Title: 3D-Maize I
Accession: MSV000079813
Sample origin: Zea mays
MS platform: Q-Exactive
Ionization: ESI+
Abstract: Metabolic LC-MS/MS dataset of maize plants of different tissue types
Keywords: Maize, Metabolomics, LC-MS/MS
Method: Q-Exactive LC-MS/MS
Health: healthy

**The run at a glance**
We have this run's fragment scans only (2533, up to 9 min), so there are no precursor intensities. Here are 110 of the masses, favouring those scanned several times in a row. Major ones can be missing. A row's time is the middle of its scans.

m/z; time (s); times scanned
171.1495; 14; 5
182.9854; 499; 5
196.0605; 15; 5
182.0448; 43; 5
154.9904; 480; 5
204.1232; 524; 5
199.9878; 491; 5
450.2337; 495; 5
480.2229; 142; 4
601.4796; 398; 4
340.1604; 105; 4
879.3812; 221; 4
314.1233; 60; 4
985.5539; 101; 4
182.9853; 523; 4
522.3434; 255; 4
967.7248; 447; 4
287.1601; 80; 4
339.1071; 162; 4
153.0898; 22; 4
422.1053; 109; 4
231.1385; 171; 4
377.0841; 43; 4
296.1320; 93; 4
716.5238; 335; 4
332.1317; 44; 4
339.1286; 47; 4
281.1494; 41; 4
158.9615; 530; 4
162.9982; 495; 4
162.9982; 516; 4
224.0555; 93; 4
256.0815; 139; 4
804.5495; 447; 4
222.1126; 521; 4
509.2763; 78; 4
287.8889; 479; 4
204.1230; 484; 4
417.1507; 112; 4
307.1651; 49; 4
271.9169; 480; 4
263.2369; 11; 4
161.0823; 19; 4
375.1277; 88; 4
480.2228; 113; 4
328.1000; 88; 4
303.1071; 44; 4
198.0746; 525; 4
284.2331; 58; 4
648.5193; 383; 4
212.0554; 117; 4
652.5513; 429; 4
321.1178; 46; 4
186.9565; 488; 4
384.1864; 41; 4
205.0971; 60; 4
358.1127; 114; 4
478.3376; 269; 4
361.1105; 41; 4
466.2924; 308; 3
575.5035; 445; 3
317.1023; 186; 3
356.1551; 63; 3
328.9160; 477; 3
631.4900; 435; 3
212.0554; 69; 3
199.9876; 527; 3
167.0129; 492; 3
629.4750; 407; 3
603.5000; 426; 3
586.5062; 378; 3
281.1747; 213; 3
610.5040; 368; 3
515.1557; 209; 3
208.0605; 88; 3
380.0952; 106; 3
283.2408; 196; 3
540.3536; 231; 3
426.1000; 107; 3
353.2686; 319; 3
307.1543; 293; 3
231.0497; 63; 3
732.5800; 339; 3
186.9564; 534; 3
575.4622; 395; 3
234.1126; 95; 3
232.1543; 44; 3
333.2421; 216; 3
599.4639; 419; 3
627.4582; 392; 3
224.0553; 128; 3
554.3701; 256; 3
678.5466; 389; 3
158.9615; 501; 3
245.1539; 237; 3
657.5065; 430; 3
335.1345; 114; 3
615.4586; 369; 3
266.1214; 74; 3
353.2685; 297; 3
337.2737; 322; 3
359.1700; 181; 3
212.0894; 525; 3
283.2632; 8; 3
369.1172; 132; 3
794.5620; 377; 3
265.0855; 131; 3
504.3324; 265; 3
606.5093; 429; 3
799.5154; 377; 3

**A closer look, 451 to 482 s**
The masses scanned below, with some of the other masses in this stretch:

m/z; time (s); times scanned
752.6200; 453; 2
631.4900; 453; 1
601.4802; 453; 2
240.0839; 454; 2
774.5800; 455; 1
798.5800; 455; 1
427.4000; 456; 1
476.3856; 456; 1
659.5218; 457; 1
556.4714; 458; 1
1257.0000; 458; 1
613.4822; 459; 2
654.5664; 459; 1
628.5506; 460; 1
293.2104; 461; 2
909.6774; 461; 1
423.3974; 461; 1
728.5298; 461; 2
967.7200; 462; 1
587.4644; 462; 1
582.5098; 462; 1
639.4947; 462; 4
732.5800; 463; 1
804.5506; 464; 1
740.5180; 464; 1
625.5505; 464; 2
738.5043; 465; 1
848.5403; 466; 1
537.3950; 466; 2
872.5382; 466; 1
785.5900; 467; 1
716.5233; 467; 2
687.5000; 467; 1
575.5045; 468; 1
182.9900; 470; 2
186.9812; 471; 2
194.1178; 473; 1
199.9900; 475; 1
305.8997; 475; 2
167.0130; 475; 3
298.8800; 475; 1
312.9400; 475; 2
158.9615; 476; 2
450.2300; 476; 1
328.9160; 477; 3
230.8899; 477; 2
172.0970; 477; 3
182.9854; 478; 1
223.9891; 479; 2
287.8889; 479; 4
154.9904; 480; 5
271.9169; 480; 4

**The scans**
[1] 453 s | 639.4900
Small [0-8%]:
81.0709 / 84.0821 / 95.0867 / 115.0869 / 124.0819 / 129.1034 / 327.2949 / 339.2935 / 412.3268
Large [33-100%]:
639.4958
Low-mass fragments fit 115.0869 C5H11N2O+, 81.0709 C6H9+.

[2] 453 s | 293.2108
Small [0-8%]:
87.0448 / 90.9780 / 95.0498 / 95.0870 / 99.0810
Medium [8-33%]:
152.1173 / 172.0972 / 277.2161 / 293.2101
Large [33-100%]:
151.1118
Tentative composition C18H29O3+. Another ion of the same compound would help confirm this. (p = 0.90).
Peak assignments:
- 293.2101 precursor
- 151.1118 C10H15O+ loss of C8H14O2
- 99.0810 C6H11O+ loss of C12H18O2
- 95.0498 C6H7O+ loss of C12H22O2
- 87.0448 C4H7O2+

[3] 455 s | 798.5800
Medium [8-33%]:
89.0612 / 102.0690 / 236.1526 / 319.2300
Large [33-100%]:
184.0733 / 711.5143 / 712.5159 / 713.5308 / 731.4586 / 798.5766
Not annotated.

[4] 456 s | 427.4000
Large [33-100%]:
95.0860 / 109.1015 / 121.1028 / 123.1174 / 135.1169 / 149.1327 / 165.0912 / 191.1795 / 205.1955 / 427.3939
Tentative formulas, best first: C24H51N4O2+, score 0.20. Low-mass fragments fit 149.1327 C11H17+, 135.1169 C10H15+, 123.1174 C9H15+, 109.1015 C8H13+, 95.0860 C7H11+.

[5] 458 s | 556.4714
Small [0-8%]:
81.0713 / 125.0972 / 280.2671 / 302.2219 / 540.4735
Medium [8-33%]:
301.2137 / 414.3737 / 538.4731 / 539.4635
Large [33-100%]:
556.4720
The ion is C36H62NO3+. A better scan would help confirm this.

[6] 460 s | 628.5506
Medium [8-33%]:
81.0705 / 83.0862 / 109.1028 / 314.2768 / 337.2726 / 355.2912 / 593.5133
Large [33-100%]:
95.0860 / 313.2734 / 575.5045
Likely formula C37H70O6 ([M+NH4]+, ion C37H74NO6+). (p = 0.96).
Peak assignments:
- 593.5133 C37H69O5+ loss of H2O + NH3
- 575.5045 C37H67O4+ loss of 2 H2O + NH3
- 313.2734 C19H37O3+
- 95.0860 C7H11+
- 83.0862 C6H11+
- 81.0705 C6H9+

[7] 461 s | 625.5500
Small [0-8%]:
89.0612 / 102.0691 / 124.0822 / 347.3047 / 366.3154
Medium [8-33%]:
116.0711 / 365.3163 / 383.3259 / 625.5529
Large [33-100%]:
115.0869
Likely formula C37H72N2O5 ([M+H]+, ion C37H73N2O5+). (p = 0.94).
Peak assignments:
- 625.5529 precursor
- 383.3259 C22H43N2O3+
- 365.3163 C22H41N2O2+
- 116.0711 C5H10NO2+
- 115.0869 C5H11N2O+
Structure candidates for C37H72N2O5 [M+H]+, most likely first:
- Ornithine-containing lipid, CC(C)CCCCCCCCCCCC(=O)OC(CCCCCCCCCCCC(C)C)CC(=O)NC(CCCN)C(=O)O 0.13
- other 0.87

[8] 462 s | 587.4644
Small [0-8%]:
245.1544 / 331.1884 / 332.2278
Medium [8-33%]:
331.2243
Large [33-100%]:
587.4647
Tentative composition C35H64NaO5+. (p = 0.81).
Peak assignments:
- 587.4647 precursor
- 331.2243 C19H32NaO3+
- 331.1884 C18H28NaO4+
- 245.1544 C16H21O2+

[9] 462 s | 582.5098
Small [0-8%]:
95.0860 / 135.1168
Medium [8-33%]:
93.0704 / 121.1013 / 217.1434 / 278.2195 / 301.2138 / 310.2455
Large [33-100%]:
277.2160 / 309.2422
Tentative composition C35H68NO5+. Another ion of the same compound would help confirm this. (p = 0.79).
Peak assignments:
- 309.2422 C19H33O3+
- 277.2160 C18H29O2+
- 217.1434 C11H21O4+
- 135.1168 C10H15+
- 121.1013 C9H13+
- 95.0860 C7H11+
- 93.0704 C7H9+

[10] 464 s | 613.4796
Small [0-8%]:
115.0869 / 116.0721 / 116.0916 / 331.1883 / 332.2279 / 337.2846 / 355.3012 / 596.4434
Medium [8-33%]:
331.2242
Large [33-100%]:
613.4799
Tentative composition C37H66NaO5+. A better scan would help confirm this. (p = 0.84).
Peak assignments:
- 613.4799 precursor
- 355.3012 C25H39O+
- 331.2242 C19H32NaO3+
- 331.1883 C18H28NaO4+

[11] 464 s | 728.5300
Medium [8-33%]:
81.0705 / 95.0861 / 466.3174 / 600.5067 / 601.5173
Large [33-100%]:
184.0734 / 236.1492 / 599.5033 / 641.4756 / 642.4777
Low-mass fragments fit 95.0861 C7H11+, 81.0705 C6H9+.

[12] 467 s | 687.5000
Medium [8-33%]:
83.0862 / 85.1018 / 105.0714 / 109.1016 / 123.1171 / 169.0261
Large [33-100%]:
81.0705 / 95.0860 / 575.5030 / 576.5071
Likely formula C38H71O8P ([M+H]+, ion C38H72O8P+). (p = 0.83). Class: Glycerophospholipids.
Peak assignments:
- 575.5030 C37H67O4+ loss of CH5O4P
- 169.0261 C4H10O5P+
- 123.1171 C9H15+
- 109.1016 C8H13+
- 95.0860 C7H11+
- 85.1018 C6H13+
- 83.0862 C6H11+
- 81.0705 C6H9+
Structure candidates for C38H71O8P [M+H]+, most likely first:
- CCCCCC=CCC=CCCCCCCCC(=O)OC(COC(=O)CCCCCCCCCCCCCCC)COP(=O)(O)OC 0.21
- CCCCCCCC=CCCCCCCCC(=O)OCC(COP(=O)(O)OC)OC(=O)CCCCCCCC=CCCCCCCC 0.05
- other 0.74

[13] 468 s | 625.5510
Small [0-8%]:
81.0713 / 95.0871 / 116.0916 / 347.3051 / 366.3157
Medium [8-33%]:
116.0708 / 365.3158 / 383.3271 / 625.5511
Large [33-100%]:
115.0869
Likely formula C37H72N2O5 ([M+H]+, ion C37H73N2O5+). (p = 0.95). Class: Carboxylic acids and derivatives.
Peak assignments:
- 625.5511 precursor
- 383.3271 C22H43N2O3+
- 365.3158 C22H41N2O2+
- 116.0708 C5H10NO2+
- 115.0869 C5H11N2O+
Structure candidates for C37H72N2O5 [M+H]+, most likely first:
- Ornithine-containing lipid, CC(C)CCCCCCCCCCCC(=O)OC(CCCCCCCCCCCC(C)C)CC(=O)NC(CCCN)C(=O)O 0.19
- CCCCCCCCCCCCCCC(CC(=O)NC(CCCN)C(=O)O)OC(=O)CCCCCCCCCCCC(C)C (in silico) 0.05
- other 0.76

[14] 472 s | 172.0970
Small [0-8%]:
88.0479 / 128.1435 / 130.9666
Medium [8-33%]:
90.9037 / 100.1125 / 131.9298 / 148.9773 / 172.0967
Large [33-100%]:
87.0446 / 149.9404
Tentative composition C8H14NO3+. (p = 0.77).
Peak assignments:
- 172.0967 precursor
- 100.1125 C6H14N+ loss of C2O3
- 87.0446 C4H7O2+ loss of C4H7NO

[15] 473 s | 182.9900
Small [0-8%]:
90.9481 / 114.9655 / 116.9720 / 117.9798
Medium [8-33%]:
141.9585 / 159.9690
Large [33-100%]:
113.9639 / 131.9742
Reads as inorganic or metal-containing ion. (p = 0.80)

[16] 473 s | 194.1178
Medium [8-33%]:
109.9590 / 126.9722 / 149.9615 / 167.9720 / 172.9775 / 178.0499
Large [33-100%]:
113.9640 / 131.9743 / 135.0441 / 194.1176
Tentative composition C11H16NO2+. Some main peaks are unassigned, so the spectrum may be mixed.

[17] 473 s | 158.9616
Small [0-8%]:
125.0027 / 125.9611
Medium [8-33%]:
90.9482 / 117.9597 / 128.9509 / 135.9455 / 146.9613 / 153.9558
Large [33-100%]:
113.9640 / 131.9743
Reads as salt cluster ion. (p = 0.80)

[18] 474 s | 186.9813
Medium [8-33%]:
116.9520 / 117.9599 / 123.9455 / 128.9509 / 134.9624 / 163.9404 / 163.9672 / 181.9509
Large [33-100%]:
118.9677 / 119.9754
Reads as inorganic or metal-containing ion. (p = 0.80)

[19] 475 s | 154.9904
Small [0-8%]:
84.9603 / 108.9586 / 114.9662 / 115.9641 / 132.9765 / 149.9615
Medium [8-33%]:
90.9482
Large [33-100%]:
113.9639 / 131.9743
Reads as inorganic or metal-containing ion. (p = 0.80)

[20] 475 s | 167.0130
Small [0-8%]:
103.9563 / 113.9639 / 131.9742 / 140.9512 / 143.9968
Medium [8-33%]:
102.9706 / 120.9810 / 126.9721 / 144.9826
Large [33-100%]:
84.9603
Reads as inorganic or metal-containing ion. (p = 0.80)

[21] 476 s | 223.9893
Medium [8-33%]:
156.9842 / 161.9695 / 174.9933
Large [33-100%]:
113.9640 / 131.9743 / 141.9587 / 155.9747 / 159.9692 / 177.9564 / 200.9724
Reads as inorganic or metal-containing ion. (p = 0.80)

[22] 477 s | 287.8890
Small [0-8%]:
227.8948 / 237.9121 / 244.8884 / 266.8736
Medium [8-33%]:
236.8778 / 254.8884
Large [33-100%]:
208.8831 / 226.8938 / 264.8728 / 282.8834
Reads as inorganic or metal-containing ion. (p = 0.80)

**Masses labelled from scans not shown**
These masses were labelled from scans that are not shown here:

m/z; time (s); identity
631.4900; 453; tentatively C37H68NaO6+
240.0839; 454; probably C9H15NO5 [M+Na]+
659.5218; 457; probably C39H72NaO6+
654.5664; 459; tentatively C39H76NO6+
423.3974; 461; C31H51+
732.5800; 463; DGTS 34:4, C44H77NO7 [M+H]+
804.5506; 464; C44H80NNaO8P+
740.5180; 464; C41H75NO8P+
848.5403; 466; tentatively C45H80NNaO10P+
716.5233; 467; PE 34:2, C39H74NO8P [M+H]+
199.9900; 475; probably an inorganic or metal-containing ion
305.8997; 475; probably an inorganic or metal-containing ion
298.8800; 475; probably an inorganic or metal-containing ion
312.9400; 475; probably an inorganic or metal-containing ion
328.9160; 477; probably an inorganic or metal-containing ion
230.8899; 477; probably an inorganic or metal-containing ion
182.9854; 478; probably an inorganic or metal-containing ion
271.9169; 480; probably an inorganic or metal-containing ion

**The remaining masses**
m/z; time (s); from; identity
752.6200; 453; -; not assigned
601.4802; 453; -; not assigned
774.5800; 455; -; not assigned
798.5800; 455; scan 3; not assigned
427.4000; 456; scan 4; not assigned
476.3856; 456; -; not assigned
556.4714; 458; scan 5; probably C36H62NO3+
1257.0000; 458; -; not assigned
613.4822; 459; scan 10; tentatively C37H66NaO5+
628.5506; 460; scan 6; probably C37H70O6 [M+NH4]+
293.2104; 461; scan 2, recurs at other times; tentatively C18H29O3+ (perhaps background, or a peak's tail)
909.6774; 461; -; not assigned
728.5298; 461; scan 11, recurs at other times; not assigned (perhaps background, or a peak's tail)
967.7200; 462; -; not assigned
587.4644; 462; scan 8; tentatively C35H64NaO5+
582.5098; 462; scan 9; tentatively C35H68NO5+
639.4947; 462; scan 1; not assigned
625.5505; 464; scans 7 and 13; probably C37H72N2O5 [M+H]+
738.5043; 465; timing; probably [M+Na]+ of the molecule that gives 716.5233 (PE 34:2)
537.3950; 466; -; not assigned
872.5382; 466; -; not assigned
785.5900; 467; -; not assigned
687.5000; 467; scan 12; probably C38H71O8P [M+H]+
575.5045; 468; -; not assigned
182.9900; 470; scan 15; probably an inorganic or metal-containing ion
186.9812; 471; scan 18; probably an inorganic or metal-containing ion
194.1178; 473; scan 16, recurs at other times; tentatively C11H16NO2+ (the spectrum may be mixed) (perhaps background, or a peak's tail)
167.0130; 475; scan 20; probably an inorganic or metal-containing ion
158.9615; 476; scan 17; probably a salt cluster ion
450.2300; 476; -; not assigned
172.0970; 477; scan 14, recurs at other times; tentatively C8H14NO3+ (perhaps background, or a peak's tail)
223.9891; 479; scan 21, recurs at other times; probably an inorganic or metal-containing ion (perhaps background, or a peak's tail)
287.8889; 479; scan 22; probably an inorganic or metal-containing ion
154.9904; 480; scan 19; probably an inorganic or metal-containing ion

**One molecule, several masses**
- At 467 s, 2 masses probably come from one molecule, PE 34:2 (C39H74NO8P): 716.5233 [M+H]+ and 738.5043 [M+Na]+.